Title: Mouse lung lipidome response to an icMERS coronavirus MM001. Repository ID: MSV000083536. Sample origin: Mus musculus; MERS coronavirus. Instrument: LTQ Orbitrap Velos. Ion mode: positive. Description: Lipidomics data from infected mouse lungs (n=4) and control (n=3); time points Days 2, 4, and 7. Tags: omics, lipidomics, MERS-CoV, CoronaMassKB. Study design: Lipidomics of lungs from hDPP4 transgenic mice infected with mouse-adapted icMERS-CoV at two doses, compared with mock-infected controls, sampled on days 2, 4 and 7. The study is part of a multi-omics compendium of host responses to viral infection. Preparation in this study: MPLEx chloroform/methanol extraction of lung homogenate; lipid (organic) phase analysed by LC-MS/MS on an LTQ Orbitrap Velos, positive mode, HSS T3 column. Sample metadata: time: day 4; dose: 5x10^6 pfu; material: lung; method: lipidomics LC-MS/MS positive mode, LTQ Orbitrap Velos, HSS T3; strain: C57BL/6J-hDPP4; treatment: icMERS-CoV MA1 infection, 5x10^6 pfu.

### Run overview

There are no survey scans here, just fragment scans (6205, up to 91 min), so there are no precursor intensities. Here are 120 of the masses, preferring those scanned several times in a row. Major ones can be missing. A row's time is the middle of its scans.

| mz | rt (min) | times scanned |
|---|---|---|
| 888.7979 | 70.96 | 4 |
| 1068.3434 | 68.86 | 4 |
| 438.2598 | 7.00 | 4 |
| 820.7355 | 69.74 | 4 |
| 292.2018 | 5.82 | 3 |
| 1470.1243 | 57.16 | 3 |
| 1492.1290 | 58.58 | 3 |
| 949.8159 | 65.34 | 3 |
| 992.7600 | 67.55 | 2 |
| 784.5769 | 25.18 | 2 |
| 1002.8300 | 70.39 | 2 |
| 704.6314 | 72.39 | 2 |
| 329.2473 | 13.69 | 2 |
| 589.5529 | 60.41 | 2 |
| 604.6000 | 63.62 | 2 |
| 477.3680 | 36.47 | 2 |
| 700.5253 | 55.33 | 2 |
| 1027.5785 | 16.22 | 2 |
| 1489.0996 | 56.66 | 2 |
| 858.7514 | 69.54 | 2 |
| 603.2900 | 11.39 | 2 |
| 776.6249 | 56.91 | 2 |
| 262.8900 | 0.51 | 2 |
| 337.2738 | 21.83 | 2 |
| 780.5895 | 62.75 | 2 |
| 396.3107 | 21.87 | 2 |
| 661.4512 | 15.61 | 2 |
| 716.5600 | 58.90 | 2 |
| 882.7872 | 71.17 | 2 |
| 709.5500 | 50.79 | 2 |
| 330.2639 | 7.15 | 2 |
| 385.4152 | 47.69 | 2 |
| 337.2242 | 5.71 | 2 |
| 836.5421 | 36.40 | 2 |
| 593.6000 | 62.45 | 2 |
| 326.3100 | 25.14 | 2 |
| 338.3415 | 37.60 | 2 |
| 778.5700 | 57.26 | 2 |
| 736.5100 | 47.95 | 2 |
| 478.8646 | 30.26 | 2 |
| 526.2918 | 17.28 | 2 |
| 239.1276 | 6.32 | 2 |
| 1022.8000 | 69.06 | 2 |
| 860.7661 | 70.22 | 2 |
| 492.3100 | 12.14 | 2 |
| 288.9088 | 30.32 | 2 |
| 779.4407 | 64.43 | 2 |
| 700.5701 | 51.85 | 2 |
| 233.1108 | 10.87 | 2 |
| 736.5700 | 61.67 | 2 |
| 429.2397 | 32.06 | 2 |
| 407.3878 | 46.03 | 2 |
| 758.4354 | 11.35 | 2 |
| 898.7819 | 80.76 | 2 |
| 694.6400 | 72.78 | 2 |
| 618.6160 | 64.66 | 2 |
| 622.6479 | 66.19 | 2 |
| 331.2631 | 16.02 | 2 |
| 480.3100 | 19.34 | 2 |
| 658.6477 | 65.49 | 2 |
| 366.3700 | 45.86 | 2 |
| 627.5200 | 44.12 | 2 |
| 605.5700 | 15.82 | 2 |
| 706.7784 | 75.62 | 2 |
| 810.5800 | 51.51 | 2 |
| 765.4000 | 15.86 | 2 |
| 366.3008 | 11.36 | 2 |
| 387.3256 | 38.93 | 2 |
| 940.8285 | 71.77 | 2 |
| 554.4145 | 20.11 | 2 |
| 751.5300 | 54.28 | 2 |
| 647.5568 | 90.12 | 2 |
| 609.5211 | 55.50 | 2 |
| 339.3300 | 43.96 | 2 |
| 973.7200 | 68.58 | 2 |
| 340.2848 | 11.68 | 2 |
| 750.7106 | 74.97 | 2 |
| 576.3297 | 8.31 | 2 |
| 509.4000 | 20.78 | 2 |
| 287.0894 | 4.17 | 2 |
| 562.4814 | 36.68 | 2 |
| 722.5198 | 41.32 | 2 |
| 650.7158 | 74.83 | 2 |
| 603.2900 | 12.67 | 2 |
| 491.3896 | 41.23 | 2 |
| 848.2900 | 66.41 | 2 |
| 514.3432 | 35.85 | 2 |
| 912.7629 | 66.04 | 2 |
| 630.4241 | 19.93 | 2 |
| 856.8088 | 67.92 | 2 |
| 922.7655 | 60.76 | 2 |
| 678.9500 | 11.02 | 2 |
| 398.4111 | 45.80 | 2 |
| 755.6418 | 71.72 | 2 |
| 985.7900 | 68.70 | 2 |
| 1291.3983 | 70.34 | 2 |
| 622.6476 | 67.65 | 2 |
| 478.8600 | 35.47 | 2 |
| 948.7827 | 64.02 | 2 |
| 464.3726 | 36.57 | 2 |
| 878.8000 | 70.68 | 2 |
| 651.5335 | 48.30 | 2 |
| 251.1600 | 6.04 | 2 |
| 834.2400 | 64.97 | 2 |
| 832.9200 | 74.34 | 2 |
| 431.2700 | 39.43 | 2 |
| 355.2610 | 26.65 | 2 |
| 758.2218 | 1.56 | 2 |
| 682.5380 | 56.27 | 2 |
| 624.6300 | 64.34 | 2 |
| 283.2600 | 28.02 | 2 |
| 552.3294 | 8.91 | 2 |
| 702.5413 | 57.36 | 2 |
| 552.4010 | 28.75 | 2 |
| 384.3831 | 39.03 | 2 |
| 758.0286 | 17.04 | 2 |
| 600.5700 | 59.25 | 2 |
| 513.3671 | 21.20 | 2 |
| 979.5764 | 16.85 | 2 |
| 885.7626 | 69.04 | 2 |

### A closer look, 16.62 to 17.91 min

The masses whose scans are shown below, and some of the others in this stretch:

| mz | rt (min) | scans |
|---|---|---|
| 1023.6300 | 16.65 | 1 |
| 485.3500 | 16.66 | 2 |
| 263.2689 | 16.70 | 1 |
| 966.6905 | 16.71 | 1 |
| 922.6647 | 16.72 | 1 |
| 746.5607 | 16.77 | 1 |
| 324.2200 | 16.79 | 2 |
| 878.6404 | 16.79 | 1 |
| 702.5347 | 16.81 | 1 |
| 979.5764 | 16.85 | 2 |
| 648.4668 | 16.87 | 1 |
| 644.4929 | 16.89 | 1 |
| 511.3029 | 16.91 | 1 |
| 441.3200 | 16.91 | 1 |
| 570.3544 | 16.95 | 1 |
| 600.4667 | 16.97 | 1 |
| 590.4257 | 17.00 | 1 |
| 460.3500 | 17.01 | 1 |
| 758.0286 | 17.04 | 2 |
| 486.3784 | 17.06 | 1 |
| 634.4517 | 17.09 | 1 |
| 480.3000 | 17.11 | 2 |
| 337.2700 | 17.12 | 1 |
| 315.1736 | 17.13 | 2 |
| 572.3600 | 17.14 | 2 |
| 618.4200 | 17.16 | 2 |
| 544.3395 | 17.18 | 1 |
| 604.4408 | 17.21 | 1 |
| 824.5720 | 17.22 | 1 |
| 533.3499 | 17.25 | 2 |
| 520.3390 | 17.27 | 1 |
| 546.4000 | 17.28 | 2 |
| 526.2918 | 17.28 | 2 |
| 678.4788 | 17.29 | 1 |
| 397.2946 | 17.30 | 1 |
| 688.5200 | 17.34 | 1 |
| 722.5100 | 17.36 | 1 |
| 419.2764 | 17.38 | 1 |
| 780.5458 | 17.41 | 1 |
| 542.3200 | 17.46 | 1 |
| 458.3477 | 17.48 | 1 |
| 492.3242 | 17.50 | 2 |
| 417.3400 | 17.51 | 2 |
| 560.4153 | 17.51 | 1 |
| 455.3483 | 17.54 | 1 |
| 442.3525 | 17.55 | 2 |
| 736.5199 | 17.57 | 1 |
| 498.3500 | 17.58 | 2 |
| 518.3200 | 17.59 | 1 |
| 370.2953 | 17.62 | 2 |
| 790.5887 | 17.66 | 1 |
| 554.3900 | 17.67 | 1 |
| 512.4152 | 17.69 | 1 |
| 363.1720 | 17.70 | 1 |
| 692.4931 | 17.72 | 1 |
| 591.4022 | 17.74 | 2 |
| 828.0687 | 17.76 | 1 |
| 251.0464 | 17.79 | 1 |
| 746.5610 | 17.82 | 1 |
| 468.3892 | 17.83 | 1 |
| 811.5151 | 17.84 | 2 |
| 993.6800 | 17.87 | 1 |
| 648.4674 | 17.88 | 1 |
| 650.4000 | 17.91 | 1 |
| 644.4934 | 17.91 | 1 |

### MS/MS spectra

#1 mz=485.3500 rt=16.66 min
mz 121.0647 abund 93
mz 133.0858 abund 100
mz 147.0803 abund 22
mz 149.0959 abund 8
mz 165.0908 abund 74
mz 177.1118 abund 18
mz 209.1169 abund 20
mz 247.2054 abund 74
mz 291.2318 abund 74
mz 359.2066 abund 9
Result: C27H49O7+; most likely C27H48O7 as [M+H]+. No structure assigned.
Peak formulas, by exact mass: 359.2066 = C18H31O7+; 291.2318 = C19H31O2+; 247.2054 = C17H27O+; 209.1169 = C12H17O3+; 165.0908 = C10H13O2+; 149.0959 = C10H13O+; 147.0803 = C10H11O+; 121.0647 = C8H9O+
Possible structures for C27H48O7 [M+H]+ (probability): CCCCCCCCCc1ccc(OCCOCCOCCOCCOCCOCCO)cc1 (0.44); CCCCCCC(C)(C)c1ccc(OCCOCCOCCOCCOCCOCCO)cc1 (0.11); CCCCCCCCCc1ccccc1OCCOCCOCCOCCOCCOCCO (0.09); CCC(C)CCC(CC)c1ccc(OCCOCCOCCOCCOCCOCCO)cc1 (0.05); other (0.31)

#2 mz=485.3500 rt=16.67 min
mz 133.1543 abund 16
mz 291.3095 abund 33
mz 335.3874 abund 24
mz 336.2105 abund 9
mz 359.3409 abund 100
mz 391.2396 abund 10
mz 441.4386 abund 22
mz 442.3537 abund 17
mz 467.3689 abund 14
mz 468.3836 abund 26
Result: The ion is C27H49O7+. A better scan would help confirm this. Much of the strong signal is not assigned to this ion.

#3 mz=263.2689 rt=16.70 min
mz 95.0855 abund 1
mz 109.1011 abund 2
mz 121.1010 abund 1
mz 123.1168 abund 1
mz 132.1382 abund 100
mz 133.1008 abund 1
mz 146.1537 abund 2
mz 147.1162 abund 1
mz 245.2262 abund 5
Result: Best ion formula, uncertain: C14H35N2O2+.
Peak formulas, by exact mass: 132.1382 = C7H18NO+

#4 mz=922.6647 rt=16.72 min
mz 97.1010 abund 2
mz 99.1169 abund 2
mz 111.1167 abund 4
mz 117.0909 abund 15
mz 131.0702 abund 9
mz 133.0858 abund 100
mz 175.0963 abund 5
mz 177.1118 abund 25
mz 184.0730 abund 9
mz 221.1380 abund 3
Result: Best ion formula, uncertain: C45H96NO17+.
Peak formulas, by exact mass: 177.1118 = C8H17O4+; 175.0963 = C8H15O4+; 133.0858 = C6H13O3+; 131.0702 = C6H11O3+; 117.0909 = C6H13O2+
Possible structures for C45H92O17 [M+NH4]+ (probability): CCCCCCCCCCCCCOCCOCCOCCOCCOCCOCCOCCOCCOCCOCCOCCOCCOCCOCCOCCOCCO (0.25); CC(C)CCCCCCCCCCOCCOCCOCCOCCOCCOCCOCCOCCOCCOCCOCCOCCOCCOCCOCCOCCO (0.06); other (0.69)

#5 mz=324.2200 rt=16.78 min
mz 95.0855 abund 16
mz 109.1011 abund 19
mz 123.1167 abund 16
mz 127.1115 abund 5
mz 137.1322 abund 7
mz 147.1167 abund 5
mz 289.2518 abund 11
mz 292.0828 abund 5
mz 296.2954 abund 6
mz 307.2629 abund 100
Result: Low-mass fragments fit 147.1167 C11H15+, 137.1322 C10H17+, 123.1167 C9H15+, 109.1011 C8H13+, 95.0855 C7H11+.

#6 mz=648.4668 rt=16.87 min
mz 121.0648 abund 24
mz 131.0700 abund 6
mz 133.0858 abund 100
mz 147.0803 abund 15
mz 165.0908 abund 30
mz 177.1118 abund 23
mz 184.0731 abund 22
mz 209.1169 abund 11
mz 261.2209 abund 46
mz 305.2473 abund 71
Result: C34H66NO10+; most likely C34H62O10 as [M+NH4]+. No structure assigned.
Peak formulas, by exact mass: 305.2473 = C20H33O2+; 261.2209 = C18H29O+; 209.1169 = C12H17O3+; 165.0908 = C10H13O2+; 147.0803 = C10H11O+; 131.0700 = C6H11O3+; 121.0648 = C8H9O+
Possible structures for C34H62O10 [M+NH4]+ (probability): CCCCCCCCCCc1ccc(OCCOCCOCCOCCOCCOCCOCCOCCOCCO)cc1 (in silico) (0.15); other (0.85)

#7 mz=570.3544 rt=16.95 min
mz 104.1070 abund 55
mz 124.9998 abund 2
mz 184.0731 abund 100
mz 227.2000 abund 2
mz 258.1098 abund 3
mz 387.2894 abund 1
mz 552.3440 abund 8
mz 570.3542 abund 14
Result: [M+H]+ of LPC 22:5, C30H52NO7P (rule-based lipid annotation). Double-bond position and branching are not determined.
Peak formulas, by exact mass: 570.3542 = C30H53NO7P+ precursor; 552.3440 = C30H51NO6P+; 184.0731 = C5H15NO4P+; 104.1070 = C5H14NO+

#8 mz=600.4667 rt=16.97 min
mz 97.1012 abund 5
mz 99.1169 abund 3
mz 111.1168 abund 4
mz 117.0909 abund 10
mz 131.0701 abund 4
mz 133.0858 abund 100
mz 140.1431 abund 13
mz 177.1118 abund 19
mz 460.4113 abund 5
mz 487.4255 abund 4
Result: Polidocanol, CCCCCCCCCCCCOCCOCCOCCOCCOCCOCCOCCOCCOCCO or a close isomer (C30H62O10, [M+NH4]+).
Peak formulas, by exact mass: 177.1118 = C8H17O4+; 133.0858 = C6H13O3+; 117.0909 = C6H13O2+; 97.1012 = C7H13+
Possible structures for C30H62O10 [M+NH4]+ (probability): Polidocanol, CCCCCCCCCCCCOCCOCCOCCOCCOCCOCCOCCOCCOCCO (0.45); other (0.55)

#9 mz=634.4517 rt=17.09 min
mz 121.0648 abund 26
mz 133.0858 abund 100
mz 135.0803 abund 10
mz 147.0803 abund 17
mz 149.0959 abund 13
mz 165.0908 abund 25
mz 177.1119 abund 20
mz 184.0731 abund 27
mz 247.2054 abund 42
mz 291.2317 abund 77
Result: Nonoxynol-9, CCCCCCCCCc1ccc(OCCOCCOCCOCCOCCOCCOCCOCCOCCO)cc1 or a close isomer (C33H60O10, [M+NH4]+).
Peak formulas, by exact mass: 291.2317 = C19H31O2+; 247.2054 = C17H27O+; 177.1119 = C8H17O4+; 165.0908 = C10H13O2+; 149.0959 = C10H13O+; 147.0803 = C10H11O+; 135.0803 = C9H11O+; 133.0858 = C6H13O3+; 121.0648 = C8H9O+
Possible structures for C33H60O10 [M+NH4]+ (probability): Nonoxynol-9, CCCCCCCCCc1ccc(OCCOCCOCCOCCOCCOCCOCCOCCOCCO)cc1 (0.33); CCC(C)CC(C)(CC)c1ccc(OCCOCCOCCOCCOCCOCCOCCOCCOCCO)cc1 (0.06); CCC(C)CCC(CC)c1ccc(OCCOCCOCCOCCOCCOCCOCCOCCOCCO)cc1 (0.05); CCCCCCC(C)(C)c1ccc(OCCOCCOCCOCCOCCOCCOCCOCCOCCO)cc1 (0.04); other (0.52)

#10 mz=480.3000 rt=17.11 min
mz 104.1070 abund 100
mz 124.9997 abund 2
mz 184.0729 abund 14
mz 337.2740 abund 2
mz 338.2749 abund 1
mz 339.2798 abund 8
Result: Low-mass fragments fit 104.1070 C5H14NO+. Possible markers: 104.1070 (choline). Candidate ion formulas, none certain: C23H48NO5P2+, score 0.09.

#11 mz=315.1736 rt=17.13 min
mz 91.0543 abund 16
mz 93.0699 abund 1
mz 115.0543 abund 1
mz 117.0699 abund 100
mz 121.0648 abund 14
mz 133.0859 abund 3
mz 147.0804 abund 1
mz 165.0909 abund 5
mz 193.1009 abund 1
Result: Best ion formula, uncertain: C23H23O+.
Peak formulas, by exact mass: 121.0648 = C8H9O+; 117.0699 = C9H9+; 91.0543 = C7H7+

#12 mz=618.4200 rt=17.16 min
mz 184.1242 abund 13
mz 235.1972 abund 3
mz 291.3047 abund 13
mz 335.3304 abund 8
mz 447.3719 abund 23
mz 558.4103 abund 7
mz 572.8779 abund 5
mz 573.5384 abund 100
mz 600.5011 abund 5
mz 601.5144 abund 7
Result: The ion is C32H60NO10+. A better scan would help confirm this. Much of the strong signal is not assigned to this ion.

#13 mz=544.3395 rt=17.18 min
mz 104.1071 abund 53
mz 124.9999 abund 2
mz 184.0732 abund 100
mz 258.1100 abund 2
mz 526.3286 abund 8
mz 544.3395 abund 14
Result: [M+H]+ of LPC 20:4, C28H50NO7P (rule-based lipid annotation).
Peak formulas, by exact mass: 544.3395 = C28H51NO7P+ precursor; 526.3286 = C28H49NO6P+; 184.0732 = C5H15NO4P+; 104.1071 = C5H14NO+

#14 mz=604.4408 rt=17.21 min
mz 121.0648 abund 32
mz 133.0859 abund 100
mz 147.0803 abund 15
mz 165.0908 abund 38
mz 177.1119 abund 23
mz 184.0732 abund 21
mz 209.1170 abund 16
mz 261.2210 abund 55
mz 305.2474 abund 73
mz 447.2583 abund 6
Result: C32H62NO9+; most likely C32H58O9 as [M+NH4]+. No structure assigned.
Peak formulas, by exact mass: 447.2583 = C22H39O9+; 305.2474 = C20H33O2+; 261.2210 = C18H29O+; 209.1170 = C12H17O3+; 165.0908 = C10H13O2+; 147.0803 = C10H11O+; 121.0648 = C8H9O+
Possible structures for C32H58O9 [M+NH4]+ (probability): CCCCCCCCCCc1ccc(OCCOCCOCCOCCOCCOCCOCCOCCO)cc1 (in silico) (0.07); CCCCCCCC(C)(C)c1ccc(OCCOCCOCCOCCOCCOCCOCCOCCO)cc1 (in silico) (0.04); other (0.89)

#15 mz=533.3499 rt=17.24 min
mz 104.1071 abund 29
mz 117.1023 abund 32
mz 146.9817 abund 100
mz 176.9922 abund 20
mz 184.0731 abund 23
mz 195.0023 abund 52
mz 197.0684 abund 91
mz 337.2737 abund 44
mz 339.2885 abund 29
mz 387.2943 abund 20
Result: Losses from the precursor: C6H10O4 to 387.2943. Low-mass fragments fit 117.1023 C5H13N2O+, 104.1071 C5H14NO+. Possible markers: 104.1071 (choline).

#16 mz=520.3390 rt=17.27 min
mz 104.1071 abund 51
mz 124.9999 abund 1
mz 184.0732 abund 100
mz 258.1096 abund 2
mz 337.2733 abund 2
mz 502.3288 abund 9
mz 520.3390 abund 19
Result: Lipid: LPC 18:2 (C26H50NO7P, [M+H]+). Double-bond position and branching are not determined.
Peak formulas, by exact mass: 520.3390 = C26H51NO7P+ precursor; 502.3288 = C26H49NO6P+; 184.0732 = C5H15NO4P+; 104.1071 = C5H14NO+

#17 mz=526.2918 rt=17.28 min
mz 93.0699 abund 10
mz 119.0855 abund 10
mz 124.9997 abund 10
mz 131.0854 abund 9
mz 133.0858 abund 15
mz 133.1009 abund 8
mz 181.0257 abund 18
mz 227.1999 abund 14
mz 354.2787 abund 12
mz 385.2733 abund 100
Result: The ion is C27H45NO7P+.
Peak formulas, by exact mass: 385.2733 = C25H37O3+; 227.1999 = C14H27O2+; 181.0257 = C5H10O5P+; 133.1009 = C10H13+; 131.0854 = C10H11+; 124.9997 = C2H6O4P+; 119.0855 = C9H11+; 93.0699 = C7H9+

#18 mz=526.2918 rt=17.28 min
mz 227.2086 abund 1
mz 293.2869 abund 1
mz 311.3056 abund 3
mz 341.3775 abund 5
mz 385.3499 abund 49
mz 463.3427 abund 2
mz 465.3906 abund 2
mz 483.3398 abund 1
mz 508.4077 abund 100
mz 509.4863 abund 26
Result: The ion is C27H45NO7P+. A better scan would help confirm this. Much of the strong signal is not assigned to this ion.

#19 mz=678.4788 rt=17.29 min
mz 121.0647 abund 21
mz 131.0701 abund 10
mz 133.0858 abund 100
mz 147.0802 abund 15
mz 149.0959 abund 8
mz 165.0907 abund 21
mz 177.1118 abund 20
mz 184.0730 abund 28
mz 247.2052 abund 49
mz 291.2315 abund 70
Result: Tentatively CCCCCCCCCc1ccc(OCCOCCOCCOCCOCCOCCOCCOCCOCCOCCO)cc1 or a related isomer (C35H64O11, [M+NH4]+).
Peak formulas, by exact mass: 291.2315 = C19H31O2+; 247.2052 = C17H27O+; 177.1118 = C8H17O4+; 165.0907 = C10H13O2+; 149.0959 = C10H13O+; 147.0802 = C10H11O+; 133.0858 = C6H13O3+; 131.0701 = C6H11O3+; 121.0647 = C8H9O+
Possible structures for C35H64O11 [M+NH4]+ (probability): CCCCCCCCCc1ccc(OCCOCCOCCOCCOCCOCCOCCOCCOCCOCCO)cc1 (0.18); CC(C)CC(C)CC(C)c1ccc(OCCOCCOCCOCCOCCOCCOCCOCCOCCOCCO)cc1 (0.06); CCC(C)CCC(CC)c1ccc(OCCOCCOCCOCCOCCOCCOCCOCCOCCOCCO)cc1 (0.06); CCCCCCC(C)(C)c1ccc(OCCOCCOCCOCCOCCOCCOCCOCCOCCOCCO)cc1 (0.04); CC(C)CCCCCCc1ccc(OCCOCCOCCOCCOCCOCCOCCOCCOCCOCCO)cc1 (0.03); other (0.63)

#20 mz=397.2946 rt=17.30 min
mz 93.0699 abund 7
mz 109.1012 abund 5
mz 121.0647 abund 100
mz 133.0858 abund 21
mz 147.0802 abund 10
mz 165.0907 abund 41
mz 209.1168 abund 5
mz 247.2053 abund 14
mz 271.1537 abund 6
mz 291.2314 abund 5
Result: Tentatively nonoxynol 4, CCCCCCCCCc1ccc(OCCOCCOCCOCCO)cc1 or a related isomer (C23H40O5, [M+H]+).
Peak formulas, by exact mass: 291.2314 = C19H31O2+; 271.1537 = C14H23O5+; 247.2053 = C17H27O+; 209.1168 = C12H17O3+; 165.0907 = C10H13O2+; 147.0802 = C10H11O+; 121.0647 = C8H9O+; 109.1012 = C8H13+; 93.0699 = C7H9+
Possible structures for C23H40O5 [M+H]+ (probability): nonoxynol 4, CCCCCCCCCc1ccc(OCCOCCOCCOCCO)cc1 (0.08); CCCCCCC(C)(C)c1ccc(OCCOCCOCCOCCO)cc1 (0.06); other (0.86)

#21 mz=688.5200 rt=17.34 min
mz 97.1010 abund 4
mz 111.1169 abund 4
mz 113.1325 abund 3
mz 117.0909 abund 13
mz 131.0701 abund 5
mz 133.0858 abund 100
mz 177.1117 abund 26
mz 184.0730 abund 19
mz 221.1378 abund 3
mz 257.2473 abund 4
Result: Tentatively CCCCCCCCCCCCOCCOCCOCCOCCOCCOCCOCCOCCOCCOCCOCCO or a related isomer (C34H70O12, [M+NH4]+). Class: Organooxygen compounds.
Peak formulas, by exact mass: 177.1117 = C8H17O4+; 133.0858 = C6H13O3+; 131.0701 = C6H11O3+; 117.0909 = C6H13O2+; 111.1169 = C8H15+; 97.1010 = C7H13+

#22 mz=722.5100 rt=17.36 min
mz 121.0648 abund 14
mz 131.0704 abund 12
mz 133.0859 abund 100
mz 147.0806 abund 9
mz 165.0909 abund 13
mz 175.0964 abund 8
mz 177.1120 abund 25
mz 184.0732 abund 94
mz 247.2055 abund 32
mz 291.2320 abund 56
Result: Formula only (level 4): ion C41H73NO7P+; adduct uncertain.
Peak formulas, by exact mass: 291.2320 = C19H31O2+; 247.2055 = C17H27O+; 184.0732 = C5H15NO4P+; 175.0964 = C8H15O4+; 165.0909 = C10H13O2+; 147.0806 = C10H11O+; 131.0704 = C6H11O3+; 121.0648 = C8H9O+

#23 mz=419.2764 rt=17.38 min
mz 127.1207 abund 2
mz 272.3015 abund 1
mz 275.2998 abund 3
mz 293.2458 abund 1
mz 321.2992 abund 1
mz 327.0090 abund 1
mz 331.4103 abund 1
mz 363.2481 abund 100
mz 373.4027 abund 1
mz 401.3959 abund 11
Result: Elutes with scan 20, and the two masses fit one molecule, C23H40O5, as [M+H]+ there and [M+Na]+ here. That would make the ion C23H40NaO5+.
Peak formulas, by exact mass: 363.2481 = C20H36NaO4+

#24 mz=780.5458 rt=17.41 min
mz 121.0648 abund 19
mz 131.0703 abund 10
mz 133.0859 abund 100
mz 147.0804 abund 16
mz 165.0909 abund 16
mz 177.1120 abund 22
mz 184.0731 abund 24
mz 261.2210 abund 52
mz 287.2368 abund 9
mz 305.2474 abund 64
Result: C40H78NO13+; most likely C40H74O13 as [M+NH4]+. No structure assigned. Class: Phenol ethers.
Peak formulas, by exact mass: 305.2474 = C20H33O2+; 287.2368 = C20H31O+; 261.2210 = C18H29O+; 177.1120 = C8H17O4+; 165.0909 = C10H13O2+; 147.0804 = C10H11O+; 133.0859 = C6H13O3+; 131.0703 = C6H11O3+; 121.0648 = C8H9O+
Possible structures for C40H74O13 [M+NH4]+ (probability): CCCCCCCCCCc1ccc(OCCOCCOCCOCCOCCOCCOCCOCCOCCOCCOCCOCCO)cc1 (in silico) (0.21); CCCCCCCCCc1cc(C)ccc1OCCOCCOCCOCCOCCOCCOCCOCCOCCOCCOCCOCCO (0.03); other (0.76)

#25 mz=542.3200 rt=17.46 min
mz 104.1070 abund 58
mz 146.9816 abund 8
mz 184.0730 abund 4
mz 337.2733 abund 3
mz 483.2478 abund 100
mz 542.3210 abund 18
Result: C26H50NNaO7P+; most likely C26H50NO7P as [M+Na]+. No structure assigned. Class: Glycerophospholipids.
Peak formulas, by exact mass: 542.3210 = C26H50NNaO7P+ precursor; 483.2478 = C23H41NaO7P+; 146.9816 = C2H5NaO4P+; 104.1070 = C5H14NO+

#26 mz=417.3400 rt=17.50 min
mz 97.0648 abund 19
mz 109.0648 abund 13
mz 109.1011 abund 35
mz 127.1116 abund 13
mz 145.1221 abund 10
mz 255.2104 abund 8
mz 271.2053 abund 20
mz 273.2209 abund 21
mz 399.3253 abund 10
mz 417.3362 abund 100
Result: Low-mass fragments fit 109.1011 C8H13+.

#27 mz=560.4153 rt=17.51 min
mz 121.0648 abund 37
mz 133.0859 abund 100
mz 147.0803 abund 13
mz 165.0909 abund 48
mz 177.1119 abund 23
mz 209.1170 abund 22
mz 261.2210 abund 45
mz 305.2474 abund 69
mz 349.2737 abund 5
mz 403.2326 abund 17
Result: C30H58NO8+; most likely C30H54O8 as [M+NH4]+. No structure assigned.
Peak formulas, by exact mass: 403.2326 = C20H35O8+; 305.2474 = C20H33O2+; 261.2210 = C18H29O+; 209.1170 = C12H17O3+; 165.0909 = C10H13O2+; 147.0803 = C10H11O+; 121.0648 = C8H9O+
Possible structures for C30H54O8 [M+NH4]+ (probability): CCCCCCCCCCc1ccc(OCCOCCOCCOCCOCCOCCOCCO)cc1 (in silico) (0.12); other (0.88)

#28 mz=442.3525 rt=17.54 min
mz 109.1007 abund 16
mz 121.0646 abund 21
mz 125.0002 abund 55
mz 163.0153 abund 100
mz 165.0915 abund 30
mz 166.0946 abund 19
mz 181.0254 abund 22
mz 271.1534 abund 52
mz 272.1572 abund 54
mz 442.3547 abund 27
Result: Low-mass fragments fit 109.1007 C8H13+.

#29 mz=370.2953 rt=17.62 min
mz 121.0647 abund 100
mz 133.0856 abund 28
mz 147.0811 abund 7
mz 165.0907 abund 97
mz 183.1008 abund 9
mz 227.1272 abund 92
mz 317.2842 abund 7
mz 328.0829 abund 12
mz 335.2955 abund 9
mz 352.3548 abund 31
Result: C21H40NO4+; most likely C21H36O4 as [M+NH4]+. No structure assigned.
Peak formulas, by exact mass: 227.1272 = C12H19O4+; 183.1008 = C10H15O3+; 165.0907 = C10H13O2+; 147.0811 = C10H11O+; 121.0647 = C8H9O+
Possible structures for C21H36O4 [M+NH4]+ (probability): CCCCCCC(C)(C)c1ccc(OCCOCCOCCO)cc1 (0.29); other (0.71)

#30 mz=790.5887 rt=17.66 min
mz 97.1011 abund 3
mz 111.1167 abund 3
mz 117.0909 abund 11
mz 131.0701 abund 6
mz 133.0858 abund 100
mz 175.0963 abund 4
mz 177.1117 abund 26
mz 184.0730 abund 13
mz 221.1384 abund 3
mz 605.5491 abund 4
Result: C39H84NO14+; most likely C39H80O14 as [M+NH4]+. No structure assigned. Class: Organooxygen compounds.
Peak formulas, by exact mass: 177.1117 = C8H17O4+; 175.0963 = C8H15O4+; 133.0858 = C6H13O3+; 131.0701 = C6H11O3+; 117.0909 = C6H13O2+
Possible structures for C39H80O14 [M+NH4]+ (probability): CCCCCCCCCCCCCOCCOCCOCCOCCOCCOCCOCCOCCOCCOCCOCCOCCOCCO (0.15); CC(C)CCCCCCCCCCOCCOCCOCCOCCOCCOCCOCCOCCOCCOCCOCCOCCOCCO (0.11); other (0.74)

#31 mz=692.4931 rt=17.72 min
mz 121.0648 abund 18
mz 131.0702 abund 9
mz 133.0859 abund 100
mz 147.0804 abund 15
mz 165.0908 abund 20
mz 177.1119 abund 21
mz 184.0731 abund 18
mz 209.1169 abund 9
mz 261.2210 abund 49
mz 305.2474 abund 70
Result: C36H70NO11+; most likely C36H66O11 as [M+NH4]+. No structure assigned.
Peak formulas, by exact mass: 305.2474 = C20H33O2+; 261.2210 = C18H29O+; 209.1169 = C12H17O3+; 177.1119 = C8H17O4+; 165.0908 = C10H13O2+; 147.0804 = C10H11O+; 133.0859 = C6H13O3+; 131.0702 = C6H11O3+; 121.0648 = C8H9O+
Possible structures for C36H66O11 [M+NH4]+ (probability): CCCCCCCCCCc1ccc(OCCOCCOCCOCCOCCOCCOCCOCCOCCOCCO)cc1 (in silico) (0.19); CCCCCCCCCCc1ccccc1OCCOCCOCCOCCOCCOCCOCCOCCOCCOCCO (0.04); other (0.77)

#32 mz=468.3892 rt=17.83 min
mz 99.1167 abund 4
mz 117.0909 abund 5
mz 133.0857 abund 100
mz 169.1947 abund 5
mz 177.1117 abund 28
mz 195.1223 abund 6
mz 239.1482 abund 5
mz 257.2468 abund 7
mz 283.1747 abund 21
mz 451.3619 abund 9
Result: Tentatively Hexaethylene glycol monododecyl ether, CCCCCCCCCCCCOCCOCCOCCOCCOCCOCCO or a related isomer (C24H50O7, [M+NH4]+). Class: Organooxygen compounds.
Peak formulas, by exact mass: 451.3619 = C24H51O7+; 283.1747 = C12H27O7+; 257.2468 = C16H33O2+; 239.1482 = C10H23O6+; 195.1223 = C8H19O5+; 169.1947 = C12H25+; 117.0909 = C6H13O2+; 99.1167 = C7H15+
Possible structures for C24H50O7 [M+NH4]+ (probability): Hexaethylene glycol monododecyl ether, CCCCCCCCCCCCOCCOCCOCCOCCOCCOCCO (0.34); other (0.66)

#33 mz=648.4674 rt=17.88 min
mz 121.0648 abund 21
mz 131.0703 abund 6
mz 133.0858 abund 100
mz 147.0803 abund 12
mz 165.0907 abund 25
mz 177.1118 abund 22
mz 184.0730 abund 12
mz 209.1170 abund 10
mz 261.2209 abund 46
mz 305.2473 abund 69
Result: C34H66NO10+; most likely C34H62O10 as [M+NH4]+. No structure assigned.
Peak formulas, by exact mass: 305.2473 = C20H33O2+; 261.2209 = C18H29O+; 209.1170 = C12H17O3+; 165.0907 = C10H13O2+; 147.0803 = C10H11O+; 131.0703 = C6H11O3+; 121.0648 = C8H9O+
Possible structures for C34H62O10 [M+NH4]+ (probability): CCCCCCCCCCc1ccc(OCCOCCOCCOCCOCCOCCOCCOCCOCCO)cc1 (in silico) (0.15); other (0.85)

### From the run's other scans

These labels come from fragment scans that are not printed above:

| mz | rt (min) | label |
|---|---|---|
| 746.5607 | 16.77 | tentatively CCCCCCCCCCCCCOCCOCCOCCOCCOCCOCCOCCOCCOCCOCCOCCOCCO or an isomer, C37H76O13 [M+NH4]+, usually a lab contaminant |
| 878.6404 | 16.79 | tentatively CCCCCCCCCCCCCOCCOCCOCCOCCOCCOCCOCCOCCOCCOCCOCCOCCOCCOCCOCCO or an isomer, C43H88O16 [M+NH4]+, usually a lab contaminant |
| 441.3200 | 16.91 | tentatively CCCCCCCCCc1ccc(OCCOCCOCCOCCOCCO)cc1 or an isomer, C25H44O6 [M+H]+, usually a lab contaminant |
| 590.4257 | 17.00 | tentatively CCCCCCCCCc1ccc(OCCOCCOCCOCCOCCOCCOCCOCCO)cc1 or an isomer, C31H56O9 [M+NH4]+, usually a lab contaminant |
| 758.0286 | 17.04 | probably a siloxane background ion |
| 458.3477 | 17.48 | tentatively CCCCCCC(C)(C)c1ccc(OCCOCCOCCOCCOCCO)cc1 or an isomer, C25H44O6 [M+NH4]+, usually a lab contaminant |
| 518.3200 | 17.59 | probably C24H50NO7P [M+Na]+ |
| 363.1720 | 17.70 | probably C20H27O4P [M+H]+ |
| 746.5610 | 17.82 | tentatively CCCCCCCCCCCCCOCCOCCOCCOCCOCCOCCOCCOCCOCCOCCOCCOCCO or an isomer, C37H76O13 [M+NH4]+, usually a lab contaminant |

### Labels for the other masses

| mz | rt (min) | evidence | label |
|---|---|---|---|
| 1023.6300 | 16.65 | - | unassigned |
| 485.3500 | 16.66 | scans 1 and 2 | probably C27H48O7 [M+H]+, in a PEG-type series, so probably a contaminant |
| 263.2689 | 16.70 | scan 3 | tentatively C14H35N2O2+ |
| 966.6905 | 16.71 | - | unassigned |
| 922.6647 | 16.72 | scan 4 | tentatively C45H96NO17+ |
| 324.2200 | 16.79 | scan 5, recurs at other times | unassigned (perhaps background, or a peak's tail) |
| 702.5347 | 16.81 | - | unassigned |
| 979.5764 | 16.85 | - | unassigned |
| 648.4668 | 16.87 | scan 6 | probably C34H62O10 [M+NH4]+ |
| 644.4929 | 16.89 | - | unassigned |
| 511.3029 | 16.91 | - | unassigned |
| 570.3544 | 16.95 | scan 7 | LPC 22:5, C30H52NO7P [M+H]+ |
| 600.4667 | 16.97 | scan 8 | Polidocanol or an isomer, C30H62O10 [M+NH4]+, usually a lab contaminant |
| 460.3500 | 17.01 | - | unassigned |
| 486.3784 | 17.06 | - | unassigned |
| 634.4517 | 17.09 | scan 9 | Nonoxynol-9 or an isomer, C33H60O10 [M+NH4]+, usually a lab contaminant |
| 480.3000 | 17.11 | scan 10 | unassigned |
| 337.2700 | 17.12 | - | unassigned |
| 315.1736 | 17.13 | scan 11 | tentatively C23H23O+ |
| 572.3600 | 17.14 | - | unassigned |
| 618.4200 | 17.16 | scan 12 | probably C32H60NO10+ (the spectrum may be mixed) |
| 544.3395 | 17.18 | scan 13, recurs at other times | LPC 20:4, C28H50NO7P [M+H]+ (perhaps background, or a peak's tail) |
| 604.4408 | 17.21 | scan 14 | probably C32H58O9 [M+NH4]+ |
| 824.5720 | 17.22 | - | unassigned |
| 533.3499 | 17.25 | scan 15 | unassigned |
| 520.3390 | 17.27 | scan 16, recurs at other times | LPC 18:2, C26H50NO7P [M+H]+ (perhaps background, or a peak's tail) |
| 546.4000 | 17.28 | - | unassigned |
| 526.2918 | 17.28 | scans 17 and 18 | C27H45NO7P+ |
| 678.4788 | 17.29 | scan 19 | tentatively CCCCCCCCCc1ccc(OCCOCCOCCOCCOCCOCCOCCOCCOCCOCCO)cc1 or an isomer, C35H64O11 [M+NH4]+, usually a lab contaminant |
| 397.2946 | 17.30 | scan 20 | tentatively nonoxynol 4 or an isomer, C23H40O5 [M+H]+, usually a lab contaminant |
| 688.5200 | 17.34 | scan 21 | tentatively CCCCCCCCCCCCOCCOCCOCCOCCOCCOCCOCCOCCOCCOCCOCCO or an isomer, C34H70O12 [M+NH4]+, usually a lab contaminant |
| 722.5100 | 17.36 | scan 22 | C41H73NO7P+ |
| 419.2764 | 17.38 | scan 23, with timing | probably [M+Na]+ of the molecule that gives 397.2946 (tentatively nonoxynol 4 or an isomer), usually a lab contaminant |
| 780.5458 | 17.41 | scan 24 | probably C40H74O13 [M+NH4]+ |
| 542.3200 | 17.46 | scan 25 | probably C26H50NO7P [M+Na]+ |
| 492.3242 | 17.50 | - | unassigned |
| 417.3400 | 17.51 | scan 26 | unassigned |
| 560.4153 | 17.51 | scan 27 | probably C30H54O8 [M+NH4]+ |
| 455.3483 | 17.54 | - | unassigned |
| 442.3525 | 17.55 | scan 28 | unassigned |
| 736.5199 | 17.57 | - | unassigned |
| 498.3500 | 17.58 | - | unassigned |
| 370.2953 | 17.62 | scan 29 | probably C21H36O4 [M+NH4]+ |
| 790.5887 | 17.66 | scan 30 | probably C39H80O14 [M+NH4]+ |
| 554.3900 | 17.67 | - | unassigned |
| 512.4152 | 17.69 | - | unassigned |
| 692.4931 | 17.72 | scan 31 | probably C36H66O11 [M+NH4]+ |
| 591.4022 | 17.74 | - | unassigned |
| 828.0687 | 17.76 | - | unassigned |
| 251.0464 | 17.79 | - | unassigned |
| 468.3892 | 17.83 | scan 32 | tentatively Hexaethylene glycol monododecyl ether or an isomer, C24H50O7 [M+NH4]+, usually a lab contaminant |
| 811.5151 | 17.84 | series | likely an ethoxylated polymer, in a series 44.026 Da apart in neutral mass |
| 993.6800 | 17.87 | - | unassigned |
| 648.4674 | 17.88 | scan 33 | probably C34H62O10 [M+NH4]+ |
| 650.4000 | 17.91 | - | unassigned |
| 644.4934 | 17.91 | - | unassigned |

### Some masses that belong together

- At 17.30 min, 2 masses probably come from one molecule, tentatively nonoxynol 4 or an isomer (C23H40O5), usually a lab contaminant: 397.2946 [M+H]+ and 419.2764 [M+Na]+.